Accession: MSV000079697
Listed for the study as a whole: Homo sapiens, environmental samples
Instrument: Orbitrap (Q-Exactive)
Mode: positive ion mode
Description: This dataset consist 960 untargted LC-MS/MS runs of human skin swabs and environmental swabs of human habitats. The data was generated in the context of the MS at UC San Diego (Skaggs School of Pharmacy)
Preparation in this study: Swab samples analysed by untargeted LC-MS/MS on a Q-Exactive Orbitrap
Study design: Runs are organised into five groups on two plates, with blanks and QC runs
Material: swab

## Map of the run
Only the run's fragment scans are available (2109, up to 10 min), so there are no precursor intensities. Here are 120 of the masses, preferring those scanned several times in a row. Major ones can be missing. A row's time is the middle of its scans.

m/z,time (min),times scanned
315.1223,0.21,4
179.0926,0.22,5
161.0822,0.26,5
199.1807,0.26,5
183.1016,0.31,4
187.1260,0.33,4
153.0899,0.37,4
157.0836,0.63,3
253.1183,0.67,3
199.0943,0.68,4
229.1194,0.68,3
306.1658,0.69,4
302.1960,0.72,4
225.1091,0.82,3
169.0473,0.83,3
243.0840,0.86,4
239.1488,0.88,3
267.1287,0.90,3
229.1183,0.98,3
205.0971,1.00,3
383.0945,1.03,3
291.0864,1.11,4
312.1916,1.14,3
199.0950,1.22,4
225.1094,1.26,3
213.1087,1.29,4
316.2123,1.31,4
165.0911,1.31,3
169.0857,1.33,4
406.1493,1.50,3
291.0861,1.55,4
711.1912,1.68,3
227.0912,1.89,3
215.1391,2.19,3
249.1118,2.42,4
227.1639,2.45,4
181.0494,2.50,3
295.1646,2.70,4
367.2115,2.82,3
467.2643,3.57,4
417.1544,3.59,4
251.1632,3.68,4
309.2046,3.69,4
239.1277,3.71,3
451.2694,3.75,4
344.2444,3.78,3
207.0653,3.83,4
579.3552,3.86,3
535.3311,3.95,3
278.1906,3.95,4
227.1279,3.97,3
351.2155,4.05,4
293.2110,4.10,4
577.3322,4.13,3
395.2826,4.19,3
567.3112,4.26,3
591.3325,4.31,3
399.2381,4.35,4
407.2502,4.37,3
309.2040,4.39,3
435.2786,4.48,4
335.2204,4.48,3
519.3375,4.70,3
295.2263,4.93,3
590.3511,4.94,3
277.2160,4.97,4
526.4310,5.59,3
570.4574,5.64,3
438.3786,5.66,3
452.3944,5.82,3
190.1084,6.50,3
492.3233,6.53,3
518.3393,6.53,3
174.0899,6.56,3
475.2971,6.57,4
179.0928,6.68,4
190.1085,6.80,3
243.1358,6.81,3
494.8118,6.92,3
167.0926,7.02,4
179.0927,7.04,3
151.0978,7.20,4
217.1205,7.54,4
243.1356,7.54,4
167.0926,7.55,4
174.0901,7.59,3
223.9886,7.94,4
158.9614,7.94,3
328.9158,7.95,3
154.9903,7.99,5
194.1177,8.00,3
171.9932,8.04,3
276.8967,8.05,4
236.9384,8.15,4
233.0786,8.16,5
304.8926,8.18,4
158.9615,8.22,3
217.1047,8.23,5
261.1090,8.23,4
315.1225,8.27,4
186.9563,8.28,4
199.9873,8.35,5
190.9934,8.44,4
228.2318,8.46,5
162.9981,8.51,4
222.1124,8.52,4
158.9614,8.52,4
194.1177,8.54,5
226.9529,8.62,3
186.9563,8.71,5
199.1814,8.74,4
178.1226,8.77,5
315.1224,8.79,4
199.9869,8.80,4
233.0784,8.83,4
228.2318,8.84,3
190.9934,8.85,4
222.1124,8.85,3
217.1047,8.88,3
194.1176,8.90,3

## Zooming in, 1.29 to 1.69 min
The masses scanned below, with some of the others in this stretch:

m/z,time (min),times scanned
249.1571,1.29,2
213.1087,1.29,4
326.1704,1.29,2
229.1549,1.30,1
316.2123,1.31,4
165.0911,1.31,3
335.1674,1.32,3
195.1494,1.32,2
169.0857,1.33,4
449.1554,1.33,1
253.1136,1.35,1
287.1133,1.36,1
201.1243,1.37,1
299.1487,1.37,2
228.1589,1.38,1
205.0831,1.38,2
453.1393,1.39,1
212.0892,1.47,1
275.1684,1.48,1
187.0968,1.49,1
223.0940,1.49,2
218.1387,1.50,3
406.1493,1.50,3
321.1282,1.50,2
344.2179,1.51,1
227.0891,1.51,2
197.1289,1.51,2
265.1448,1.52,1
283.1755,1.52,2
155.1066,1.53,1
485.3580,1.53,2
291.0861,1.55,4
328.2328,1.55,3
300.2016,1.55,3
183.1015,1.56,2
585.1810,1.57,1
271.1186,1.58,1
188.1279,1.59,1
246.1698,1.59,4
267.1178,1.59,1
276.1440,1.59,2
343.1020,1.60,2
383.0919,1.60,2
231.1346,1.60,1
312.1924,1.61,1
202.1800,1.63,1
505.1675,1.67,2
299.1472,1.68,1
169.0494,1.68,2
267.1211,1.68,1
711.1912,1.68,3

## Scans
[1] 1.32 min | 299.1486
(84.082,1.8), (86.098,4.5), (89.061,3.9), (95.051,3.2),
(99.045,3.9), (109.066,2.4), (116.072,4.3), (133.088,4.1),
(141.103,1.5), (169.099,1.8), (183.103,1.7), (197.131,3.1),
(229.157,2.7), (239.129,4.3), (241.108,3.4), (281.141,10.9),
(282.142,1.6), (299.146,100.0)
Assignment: Precursor loses C2H4O2 to 239.129. Low-mass fragments fit 109.066 C7H9O+. No formula scored well. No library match.

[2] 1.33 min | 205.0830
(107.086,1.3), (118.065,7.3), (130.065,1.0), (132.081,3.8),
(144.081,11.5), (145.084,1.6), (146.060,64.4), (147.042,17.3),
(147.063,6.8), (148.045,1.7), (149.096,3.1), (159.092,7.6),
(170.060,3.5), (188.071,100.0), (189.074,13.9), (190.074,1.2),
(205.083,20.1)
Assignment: Tentative composition C10H14NaO3+. Some main peaks are unassigned, so the spectrum may be mixed.

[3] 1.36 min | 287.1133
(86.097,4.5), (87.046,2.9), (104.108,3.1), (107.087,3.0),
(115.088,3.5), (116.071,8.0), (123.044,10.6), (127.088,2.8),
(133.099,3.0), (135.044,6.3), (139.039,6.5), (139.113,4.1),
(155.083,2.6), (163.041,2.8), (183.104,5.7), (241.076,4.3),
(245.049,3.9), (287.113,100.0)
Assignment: Low-mass fragments fit 139.039 C7H7O3+, 123.044 C7H7O2+, 116.071 C5H10NO2+, 86.097 C5H12N+. Possible markers: 86.097 (leucine or isoleucine immonium). No formula scored well. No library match.

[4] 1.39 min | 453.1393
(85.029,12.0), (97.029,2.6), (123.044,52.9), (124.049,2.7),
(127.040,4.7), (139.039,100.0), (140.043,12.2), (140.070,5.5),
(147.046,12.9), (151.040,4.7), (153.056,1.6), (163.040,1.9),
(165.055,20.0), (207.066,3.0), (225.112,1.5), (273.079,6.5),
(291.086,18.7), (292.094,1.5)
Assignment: Likely formula C21H24O11 ([M+H]+, ion C21H25O11+).
Candidates for C21H24O11 [M+H]+, with the chance of each:
  Catechin 7-O-glucopyranoside, OCC1OC(Oc2cc(O)c3c(c2)OC(c2ccc(O)c(O)c2)C(O)C3)C(O)C(O)C1O 0.50
  Catechin-5-O-glucoside, OCC1OC(Oc2cc(O)cc3c2CC(O)C(c2ccc(O)c(O)c2)O3)C(O)C(O)C1O 0.17
  Catechin 4'-O-glucopyranoside, OCC1OC(Oc2ccc(C3Oc4cc(O)cc(O)c4CC3O)cc2O)C(O)C(O)C1O 0.07
  Catechin 3'-glucoside, OCC1OC(Oc2cc(C3Oc4cc(O)cc(O)c4CC3O)ccc2O)C(O)C(O)C1O 0.05
  other 0.21
Annotated peaks:
  291.086 C15H15O6+
  165.055 C9H9O3+
  139.039 C7H7O3+
  123.044 C7H7O2+
  85.029 C4H5O2+

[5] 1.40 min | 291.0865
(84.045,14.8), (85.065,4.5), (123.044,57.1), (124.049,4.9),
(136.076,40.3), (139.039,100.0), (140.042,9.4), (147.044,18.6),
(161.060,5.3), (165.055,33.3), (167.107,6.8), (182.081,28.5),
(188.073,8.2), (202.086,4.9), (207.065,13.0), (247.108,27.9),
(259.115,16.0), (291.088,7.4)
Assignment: Tentatively epicatechin, Oc1cc(O)c2c(c1)OC(c1ccc(O)c(O)c1)C(O)C2 (C15H14O6, [M+H]+).
Candidates for C15H14O6 [M+H]+, with the chance of each:
  epicatechin, Oc1cc(O)c2c(c1)OC(c1ccc(O)c(O)c1)C(O)C2 0.61
  Oc1cc(O)c(CC2OC2c2ccc(O)c(O)c2)c(O)c1 0.03
  2-(2,3-dihydroxyphenyl)-3,4-dihydro-2H-chromene-3,5,7-triol, Oc1cc(O)c2c(c1)OC(c1cccc(O)c1O)C(O)C2 0.03
  other 0.33
Annotated peaks:
  291.088 C15H15O6+ precursor
  207.065 C11H11O4+ (C4H4O2 lost)
  165.055 C9H9O3+
  161.060 C10H9O2+
  147.044 C9H7O2+
  139.039 C7H7O3+
  123.044 C7H7O2+
  85.065 C5H9O+

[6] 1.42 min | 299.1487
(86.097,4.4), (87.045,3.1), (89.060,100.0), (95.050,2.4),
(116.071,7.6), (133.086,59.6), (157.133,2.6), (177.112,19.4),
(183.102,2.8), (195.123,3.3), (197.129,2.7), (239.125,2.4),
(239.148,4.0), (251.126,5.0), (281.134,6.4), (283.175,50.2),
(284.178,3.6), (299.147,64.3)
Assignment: Tentatively Coumaroyl agmatine, NC(N)=NCCCCNC(=O)C=Cc1ccc(O)cc1 (C14H20N4O2, [M+Na]+). This ion alone may not settle the call.
Annotated peaks:
  299.147 C14H20N4NaO2+ precursor
  251.126 C13H16N4Na+ (CH4O2 lost)
  116.071 C5H10NO2+
  86.097 C5H12N+

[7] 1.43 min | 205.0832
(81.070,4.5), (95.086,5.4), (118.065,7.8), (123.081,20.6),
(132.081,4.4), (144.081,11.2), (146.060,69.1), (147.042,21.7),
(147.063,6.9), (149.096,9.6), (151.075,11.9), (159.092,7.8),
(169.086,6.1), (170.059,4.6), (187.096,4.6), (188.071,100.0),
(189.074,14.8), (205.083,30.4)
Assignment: Tentative composition C10H14NaO3+. Some main peaks are unassigned, so the spectrum may be mixed.

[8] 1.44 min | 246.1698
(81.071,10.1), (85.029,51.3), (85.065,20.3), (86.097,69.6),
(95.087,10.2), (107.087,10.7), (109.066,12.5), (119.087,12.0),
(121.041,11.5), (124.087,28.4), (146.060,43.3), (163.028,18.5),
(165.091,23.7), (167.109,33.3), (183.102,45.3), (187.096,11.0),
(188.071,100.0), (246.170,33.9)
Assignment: The ion is C12H24NO4+. A better scan would help confirm this.

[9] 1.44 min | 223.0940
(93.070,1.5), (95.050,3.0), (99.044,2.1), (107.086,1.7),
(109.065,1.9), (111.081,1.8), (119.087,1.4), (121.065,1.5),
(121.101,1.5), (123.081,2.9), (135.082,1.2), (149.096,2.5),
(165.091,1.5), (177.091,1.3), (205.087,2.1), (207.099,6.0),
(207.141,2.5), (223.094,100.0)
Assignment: Tentative composition C10H16NaO4+.

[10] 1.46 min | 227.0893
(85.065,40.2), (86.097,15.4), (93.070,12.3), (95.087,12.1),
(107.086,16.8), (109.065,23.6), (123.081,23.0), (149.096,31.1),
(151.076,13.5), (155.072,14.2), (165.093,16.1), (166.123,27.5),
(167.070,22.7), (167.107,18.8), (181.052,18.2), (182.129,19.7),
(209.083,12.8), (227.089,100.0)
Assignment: Low-mass fragments fit 85.065 C5H9O+. No formula scored well. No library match.

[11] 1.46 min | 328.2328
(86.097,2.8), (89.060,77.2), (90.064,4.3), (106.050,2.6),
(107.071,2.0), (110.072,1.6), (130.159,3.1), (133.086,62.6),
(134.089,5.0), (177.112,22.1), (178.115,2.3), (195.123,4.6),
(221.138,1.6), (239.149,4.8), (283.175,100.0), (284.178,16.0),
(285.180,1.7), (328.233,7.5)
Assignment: Tentatively CCOCCOCCOCCOCCOCCOCCO (C14H30O7, [M+NH4]+).
Candidates for C14H30O7 [M+NH4]+, with the chance of each:
  CCOCCOCCOCCOCCOCCOCCO 0.62
  other 0.38
Annotated peaks:
  328.233 C14H34NO7+ precursor
  283.175 C12H27O7+ (C2H7N lost)
  239.149 C10H23O6+ (C4H11NO lost)
  195.123 C8H19O5+
  177.112 C8H17O4+
  133.086 C6H13O3+
  89.060 C4H9O2+

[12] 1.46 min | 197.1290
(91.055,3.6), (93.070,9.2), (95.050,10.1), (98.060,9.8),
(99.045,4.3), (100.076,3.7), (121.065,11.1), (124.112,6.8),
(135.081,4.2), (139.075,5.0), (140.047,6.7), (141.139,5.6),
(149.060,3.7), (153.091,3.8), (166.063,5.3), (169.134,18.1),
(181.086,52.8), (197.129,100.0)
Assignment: Tentative composition C10H17N2O2+.
Annotated peaks:
  197.129 C10H17N2O2+ precursor
  169.134 C9H17N2O+ (CO lost)
  153.091 C9H13O2+ (CH4N2 lost)
  141.139 C8H17N2+ (C2O2 lost)
  139.075 C8H11O2+ (C2H6N2 lost)
  135.081 C9H11O+ (CH6N2O lost)
  124.112 C8H14N+ (C2H3NO2 lost)
  121.065 C8H9O+ (C2H8N2O lost)
  100.076 C5H10NO+ (C5H7NO lost)
  99.045 C5H7O2+ (C5H10N2 lost)
  98.060 C5H8NO+ (C5H9NO lost)
  95.050 C6H7O+
  93.070 C7H9+
  91.055 C7H7+

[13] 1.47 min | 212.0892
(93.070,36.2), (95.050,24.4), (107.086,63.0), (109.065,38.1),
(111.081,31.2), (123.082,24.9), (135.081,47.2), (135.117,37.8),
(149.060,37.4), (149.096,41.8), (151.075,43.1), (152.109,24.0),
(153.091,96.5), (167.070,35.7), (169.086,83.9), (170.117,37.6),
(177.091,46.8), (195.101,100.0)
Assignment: Low-mass fragments fit 111.081 C7H11O+. No formula scored well. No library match.

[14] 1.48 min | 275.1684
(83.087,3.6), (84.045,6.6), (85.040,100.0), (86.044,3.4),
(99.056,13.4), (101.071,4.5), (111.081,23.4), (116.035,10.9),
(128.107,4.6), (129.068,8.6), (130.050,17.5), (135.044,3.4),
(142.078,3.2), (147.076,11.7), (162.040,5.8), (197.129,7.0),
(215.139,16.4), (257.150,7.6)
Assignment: Low-mass fragments fit 111.081 C7H11O+. No formula scored well. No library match.

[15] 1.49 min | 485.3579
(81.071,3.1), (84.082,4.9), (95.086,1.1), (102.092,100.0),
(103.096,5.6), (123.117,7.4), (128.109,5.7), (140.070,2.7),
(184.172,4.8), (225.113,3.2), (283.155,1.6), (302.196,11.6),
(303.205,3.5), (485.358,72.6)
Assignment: [M+H]+ of C26H48N2O6, probably CC1(C)CC(OC(=O)CCC(=O)OC2CC(C)(C)N(CCO)C(C)(C)C2)CC(C)(C)N1CCO.
Candidates for C26H48N2O6 [M+H]+, with the chance of each:
  CC1(C)CC(OC(=O)CCC(=O)OC2CC(C)(C)N(CCO)C(C)(C)C2)CC(C)(C)N1CCO 0.72
  CCON1C(C)(C)CC(OC(=O)CCC(=O)OC2CC(C)(C)N(OCC)C(C)(C)C2)CC1(C)C 0.04
  other 0.24
Annotated peaks:
  485.358 C26H49N2O6+ precursor
  302.196 C15H28NO5+
  123.117 C9H15+
  102.092 C5H12NO+
  84.082 C5H10N+ tetrahydropyridinium (piperidine type)

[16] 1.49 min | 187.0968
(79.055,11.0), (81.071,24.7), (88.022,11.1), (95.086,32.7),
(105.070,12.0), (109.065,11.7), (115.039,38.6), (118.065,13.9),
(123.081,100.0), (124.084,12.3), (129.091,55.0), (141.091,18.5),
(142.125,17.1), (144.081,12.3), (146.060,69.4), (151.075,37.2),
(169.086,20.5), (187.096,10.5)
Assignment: Likely formula C9H14O4 ([M+H]+, ion C9H15O4+).
Annotated peaks:
  187.096 C9H15O4+ precursor
  169.086 C9H13O3+ (H2O lost)
  151.075 C9H11O2+ (2 H2O lost)
  141.091 C8H13O2+ (CH2O2 lost)
  129.091 C7H13O2+ (C2H2O2 lost)
  115.039 C5H7O3+ (C4H8O lost)
  109.065 C7H9O+ (C2H6O3 lost)
  105.070 C8H9+
  95.086 C7H11+ (C2H4O4 lost)
  81.071 C6H9+
  79.055 C6H7+

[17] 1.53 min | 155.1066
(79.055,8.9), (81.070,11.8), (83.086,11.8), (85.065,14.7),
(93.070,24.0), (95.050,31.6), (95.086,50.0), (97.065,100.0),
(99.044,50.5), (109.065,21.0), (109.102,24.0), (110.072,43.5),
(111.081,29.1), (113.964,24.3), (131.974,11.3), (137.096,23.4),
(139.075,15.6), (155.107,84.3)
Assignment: The ion is C9H15O2+.
Annotated peaks:
  155.107 C9H15O2+ precursor
  139.075 C8H11O2+ (CH4 lost)
  137.096 C9H13O+ (H2O lost)
  111.081 C7H11O+ (C2H4O lost)
  109.102 C8H13+ (CH2O2 lost)
  109.065 C7H9O+ (C2H6O lost)
  99.044 C5H7O2+ (C4H8 lost)
  97.065 C6H9O+ (C3H6O lost)
  95.086 C7H11+ (C2H4O2 lost)
  95.050 C6H7O+ (C3H8O lost)
  93.070 C7H9+ (C2H6O2 lost)
  85.065 C5H9O+ (C4H6O lost)
  83.086 C6H11+ (C3H4O2 lost)
  81.070 C6H9+ (C3H6O2 lost)
  79.055 C6H7+ (C3H8O2 lost)

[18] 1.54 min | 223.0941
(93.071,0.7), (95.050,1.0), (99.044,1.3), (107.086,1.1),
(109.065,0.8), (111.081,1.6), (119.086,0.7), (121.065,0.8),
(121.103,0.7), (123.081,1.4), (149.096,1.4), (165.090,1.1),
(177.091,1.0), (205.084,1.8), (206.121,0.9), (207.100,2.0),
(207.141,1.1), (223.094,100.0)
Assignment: Tentative composition C10H16NaO4+.
Annotated peaks:
  223.094 C10H16NaO4+ precursor
  205.084 C10H14NaO3+ (H2O lost)
  165.090 C10H13O2+
  149.096 C10H13O+
  121.065 C8H9O+
  119.086 C9H11+
  111.081 C7H11O+
  109.065 C7H9O+
  107.086 C8H11+
  99.044 C5H7O2+
  95.050 C6H7O+
  93.071 C7H9+

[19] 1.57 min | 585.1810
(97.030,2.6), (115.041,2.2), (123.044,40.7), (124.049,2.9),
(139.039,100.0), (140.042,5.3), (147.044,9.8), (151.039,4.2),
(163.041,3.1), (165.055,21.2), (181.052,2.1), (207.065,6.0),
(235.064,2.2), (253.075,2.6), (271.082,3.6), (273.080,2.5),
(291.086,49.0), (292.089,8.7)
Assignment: The ion is C26H33O15+.
Annotated peaks:
  291.086 C15H15O6+
  207.065 C11H11O4+
  165.055 C9H9O3+
  151.039 C8H7O3+
  147.044 C9H7O2+
  139.039 C7H7O3+
  123.044 C7H7O2+

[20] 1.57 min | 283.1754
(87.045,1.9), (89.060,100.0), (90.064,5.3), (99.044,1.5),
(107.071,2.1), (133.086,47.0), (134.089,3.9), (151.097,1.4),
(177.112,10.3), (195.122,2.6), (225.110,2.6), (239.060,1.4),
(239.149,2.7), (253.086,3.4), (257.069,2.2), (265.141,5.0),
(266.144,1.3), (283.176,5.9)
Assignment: [M+H]+, C12H26O7, C(COCCO)OCCOCCOCCOCCO, Hexaethylene glycol [level 2].
Annotated peaks:
  283.176 C12H27O7+ precursor
  239.149 C10H23O6+ (C2H4O lost)
  195.122 C8H19O5+ (C4H8O2 lost)
  177.112 C8H17O4+
  151.097 C6H15O4+
  133.086 C6H13O3+
  89.060 C4H9O2+
  87.045 C4H7O2+

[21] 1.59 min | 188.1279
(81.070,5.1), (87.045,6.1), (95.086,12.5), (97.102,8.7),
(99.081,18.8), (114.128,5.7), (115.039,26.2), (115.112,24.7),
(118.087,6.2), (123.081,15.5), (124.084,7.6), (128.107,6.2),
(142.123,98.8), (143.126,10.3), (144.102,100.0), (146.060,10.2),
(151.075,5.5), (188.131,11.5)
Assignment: Likely formula C9H17NO3 ([M+H]+, ion C9H18NO3+).
Annotated peaks:
  144.102 C7H14NO2+ (C2H4O lost)
  142.123 C8H16NO+ (CH2O2 lost)
  128.107 C7H14NO+ (C2H4O2 lost)
  118.087 C5H12NO2+ (C4H6O lost)
  115.112 C7H15O+ (C2H3NO2 lost)
  115.039 C5H7O3+ (C4H11N lost)
  114.128 C7H16N+ (C2H2O3 lost)
  99.081 C6H11O+ (C3H7NO2 lost)
  97.102 C7H13+ (C2H5NO3 lost)
  95.086 C7H11+ (C2H7NO3 lost)
  87.045 C4H7O2+
  81.070 C6H9+

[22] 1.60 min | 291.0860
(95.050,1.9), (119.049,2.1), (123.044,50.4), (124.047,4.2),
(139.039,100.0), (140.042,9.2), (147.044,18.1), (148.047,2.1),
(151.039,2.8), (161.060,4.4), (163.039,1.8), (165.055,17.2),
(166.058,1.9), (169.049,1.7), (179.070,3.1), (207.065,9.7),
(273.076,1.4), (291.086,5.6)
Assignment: [M+H]+, C15H14O6, Oc1cc(O)cc2c1CC(O)C(c1ccc(O)c(O)c1)O2, epicatechin [level 2] Could also be 3`,4,4`,5,7-Pentahydroxyflavan (Oc1cc(O)c2c(c1)OC(c1ccc(O)c(O)c1)CC2O).
Annotated peaks:
  291.086 C15H15O6+ precursor
  207.065 C11H11O4+ (C4H4O2 lost)
  179.070 C10H11O3+
  169.049 C8H9O4+
  165.055 C9H9O3+
  163.039 C9H7O3+
  161.060 C10H9O2+
  151.039 C8H7O3+
  147.044 C9H7O2+
  139.039 C7H7O3+
  123.044 C7H7O2+
  119.049 C8H7O+
  95.050 C6H7O+

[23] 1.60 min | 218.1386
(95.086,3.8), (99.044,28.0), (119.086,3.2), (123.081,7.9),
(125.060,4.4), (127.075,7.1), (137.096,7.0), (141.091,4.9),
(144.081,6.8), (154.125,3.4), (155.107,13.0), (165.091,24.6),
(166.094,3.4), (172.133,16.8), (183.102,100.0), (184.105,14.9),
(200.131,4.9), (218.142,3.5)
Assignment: The ion is C10H20NO4+.
Annotated peaks:
  183.102 C10H15O3+ (H2O + NH3 lost)
  172.133 C9H18NO2+ (CH2O2 lost)
  165.091 C10H13O2+ (2 H2O + NH3 lost)
  155.107 C9H15O2+ (CH5NO2 lost)
  141.091 C8H13O2+ (C2H7NO2 lost)
  137.096 C9H13O+
  127.075 C7H11O2+ (C3H9NO2 lost)
  125.060 C7H9O2+
  99.044 C5H7O2+

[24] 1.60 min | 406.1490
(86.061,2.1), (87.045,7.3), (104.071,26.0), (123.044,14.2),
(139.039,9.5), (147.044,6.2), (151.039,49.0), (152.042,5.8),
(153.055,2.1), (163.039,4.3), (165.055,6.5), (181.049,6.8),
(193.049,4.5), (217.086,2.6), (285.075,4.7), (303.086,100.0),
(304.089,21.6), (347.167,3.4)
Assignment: Likely formula C20H23NO8 ([M+H]+, ion C20H24NO8+). Class: Flavonoids.
Candidates for C20H23NO8 [M+H]+, with the chance of each:
  O=C(O)CCCNCc1c(O)cc(O)c2c1OC(c1ccc(O)c(O)c1)C(O)C2 (in silico) 0.20
  other 0.80
Annotated peaks:
  303.086 C16H15O6+
  285.075 C16H13O5+
  193.049 C10H9O4+
  181.049 C9H9O4+
  165.055 C9H9O3+
  163.039 C9H7O3+
  151.039 C8H7O3+
  147.044 C9H7O2+
  139.039 C7H7O3+
  123.044 C7H7O2+
  104.071 C4H10NO2+
  87.045 C4H7O2+

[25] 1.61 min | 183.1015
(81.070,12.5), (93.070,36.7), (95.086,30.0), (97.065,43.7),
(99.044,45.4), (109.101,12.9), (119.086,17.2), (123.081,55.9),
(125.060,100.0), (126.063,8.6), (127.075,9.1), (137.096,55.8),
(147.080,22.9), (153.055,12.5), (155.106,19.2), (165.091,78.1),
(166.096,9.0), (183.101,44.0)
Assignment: The ion is C10H15O3+.
Annotated peaks:
  183.101 C10H15O3+ precursor
  165.091 C10H13O2+ (H2O lost)
  155.106 C9H15O2+ (CO lost)
  153.055 C8H9O3+ (C2H6 lost)
  147.080 C10H11O+ (2 H2O lost)
  137.096 C9H13O+ (CH2O2 lost)
  127.075 C7H11O2+ (C3H4O lost)
  125.060 C7H9O2+ (C3H6O lost)
  119.086 C9H11+ (CH2O2 + H2O lost)
  109.101 C8H13+ (C2H2O3 lost)
  99.044 C5H7O2+ (C5H8O lost)
  97.065 C6H9O+ (C4H6O2 lost)
  95.086 C7H11+ (C3H4O3 lost)
  93.070 C7H9+ (C3H6O3 lost)
  81.070 C6H9+

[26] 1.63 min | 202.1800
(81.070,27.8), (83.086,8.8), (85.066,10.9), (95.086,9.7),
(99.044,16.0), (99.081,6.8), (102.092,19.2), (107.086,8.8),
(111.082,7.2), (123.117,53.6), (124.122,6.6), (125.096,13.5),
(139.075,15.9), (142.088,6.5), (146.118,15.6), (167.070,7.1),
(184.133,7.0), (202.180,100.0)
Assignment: The ion is C11H24NO2+.
Annotated peaks:
  202.180 C11H24NO2+ precursor
  123.117 C9H15+
  107.086 C8H11+
  99.081 C6H11O+
  99.044 C5H7O2+
  95.086 C7H11+
  83.086 C6H11+
  81.070 C6H9+

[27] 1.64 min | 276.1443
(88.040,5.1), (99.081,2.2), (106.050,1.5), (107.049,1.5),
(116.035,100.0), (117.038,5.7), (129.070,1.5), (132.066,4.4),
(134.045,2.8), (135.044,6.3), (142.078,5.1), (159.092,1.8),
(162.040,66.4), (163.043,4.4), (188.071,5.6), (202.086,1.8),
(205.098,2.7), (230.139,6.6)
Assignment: Tentative composition C12H22NO6+.
Annotated peaks:
  230.139 C11H20NO4+ (CH2O2 lost)
  188.071 C11H10NO2+
  162.040 C5H8NO5+
  135.044 C8H7O2+
  132.066 C5H10NO3+
  116.035 C4H6NO3+
  88.040 C3H6NO2+

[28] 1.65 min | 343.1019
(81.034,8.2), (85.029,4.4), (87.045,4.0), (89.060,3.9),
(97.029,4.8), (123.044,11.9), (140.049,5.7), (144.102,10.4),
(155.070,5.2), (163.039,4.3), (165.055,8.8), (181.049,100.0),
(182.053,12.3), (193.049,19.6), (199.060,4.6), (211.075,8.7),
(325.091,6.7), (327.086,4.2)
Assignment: The ion is C15H19O9+.
Annotated peaks:
  325.091 C15H17O8+ (H2O lost)
  211.075 C14H11O2+
  199.060 C9H11O5+
  193.049 C10H9O4+
  181.049 C9H9O4+
  165.055 C9H9O3+
  163.039 C9H7O3+
  155.070 C8H11O3+
  123.044 C7H7O2+
  97.029 C5H5O2+
  87.045 C4H7O2+
  85.029 C4H5O2+
  81.034 C5H5O+

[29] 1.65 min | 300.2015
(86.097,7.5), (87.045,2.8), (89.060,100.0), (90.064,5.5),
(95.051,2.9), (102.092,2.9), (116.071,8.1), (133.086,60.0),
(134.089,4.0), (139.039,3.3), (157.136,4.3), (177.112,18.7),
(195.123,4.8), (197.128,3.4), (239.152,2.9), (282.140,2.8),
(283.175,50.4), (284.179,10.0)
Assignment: Comes out with scan 20, and the two masses fit one molecule, C12H26O7, as [M+H]+ there and [M+NH4]+ here. [M+NH4]+ of C12H26O7: Hexaethylene glycol, OCCOCCOCCOCCOCCOCCO.
Candidates for C12H26O7 [M+NH4]+, with the chance of each:
  Hexaethylene glycol, OCCOCCOCCOCCOCCOCCO 0.91
  other 0.09
Annotated peaks:
  283.175 C12H27O7+ (NH3 lost)
  195.123 C8H19O5+
  133.086 C6H13O3+
  89.060 C4H9O2+

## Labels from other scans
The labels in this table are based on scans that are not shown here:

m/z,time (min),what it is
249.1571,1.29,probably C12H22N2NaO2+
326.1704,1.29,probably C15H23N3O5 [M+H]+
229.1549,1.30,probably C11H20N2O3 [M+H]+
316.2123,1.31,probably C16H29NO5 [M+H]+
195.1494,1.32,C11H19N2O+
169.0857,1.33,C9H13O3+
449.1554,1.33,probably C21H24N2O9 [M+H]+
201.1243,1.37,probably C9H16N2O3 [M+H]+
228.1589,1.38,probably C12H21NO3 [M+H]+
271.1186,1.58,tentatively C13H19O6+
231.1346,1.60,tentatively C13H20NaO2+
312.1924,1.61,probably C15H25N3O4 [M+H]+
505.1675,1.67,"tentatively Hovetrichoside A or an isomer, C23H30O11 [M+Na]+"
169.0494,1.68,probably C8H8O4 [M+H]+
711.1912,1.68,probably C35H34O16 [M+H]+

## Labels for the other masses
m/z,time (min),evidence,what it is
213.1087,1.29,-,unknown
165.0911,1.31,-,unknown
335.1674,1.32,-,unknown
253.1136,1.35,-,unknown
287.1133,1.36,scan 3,unknown
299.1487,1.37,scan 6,"tentatively Coumaroyl agmatine, C14H20N4O2 [M+Na]+"
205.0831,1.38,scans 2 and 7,tentatively C10H14NaO3+ (the spectrum may be mixed)
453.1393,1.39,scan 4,probably C21H24O11 [M+H]+
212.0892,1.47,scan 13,unknown
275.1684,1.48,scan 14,unknown
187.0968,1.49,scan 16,probably C9H14O4 [M+H]+
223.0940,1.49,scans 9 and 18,tentatively C10H16NaO4+
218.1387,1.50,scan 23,C10H20NO4+
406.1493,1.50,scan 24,probably C20H23NO8 [M+H]+
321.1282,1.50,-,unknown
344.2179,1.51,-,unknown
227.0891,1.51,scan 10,unknown
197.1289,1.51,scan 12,tentatively C10H17N2O2+
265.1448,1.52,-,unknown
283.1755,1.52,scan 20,"putatively Hexaethylene glycol, C12H26O7 [M+H]+, usually a lab contaminant"
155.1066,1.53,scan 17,C9H15O2+
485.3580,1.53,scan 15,"likely CC1(C)CC(OC(=O)CCC(=O)OC2CC(C)(C)N(CCO)C(C)(C)C2)CC(C)(C)N1CCO, C26H48N2O6 [M+H]+, usually a lab contaminant"
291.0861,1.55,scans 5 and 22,"putatively epicatechin or an isomer, C15H14O6 [M+H]+"
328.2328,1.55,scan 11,"tentatively CCOCCOCCOCCOCCOCCOCCO, C14H30O7 [M+NH4]+, usually a lab contaminant"
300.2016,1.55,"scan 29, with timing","probably [M+NH4]+ of the molecule that gives 283.1755 (putatively Hexaethylene glycol), usually a lab contaminant"
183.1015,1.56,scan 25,C10H15O3+
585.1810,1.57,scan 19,C26H33O15+
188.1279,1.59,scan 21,probably C9H17NO3 [M+H]+
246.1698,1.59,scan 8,probably C12H24NO4+
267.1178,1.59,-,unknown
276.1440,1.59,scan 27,tentatively C12H22NO6+
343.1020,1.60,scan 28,C15H19O9+
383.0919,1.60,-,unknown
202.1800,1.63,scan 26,C11H24NO2+
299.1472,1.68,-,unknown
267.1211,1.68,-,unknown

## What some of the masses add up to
- At 1.52 min, 2 masses probably come from one molecule, putatively Hexaethylene glycol (C12H26O7), usually a lab contaminant: 283.1755 [M+H]+ and 300.2016 [M+NH4]+.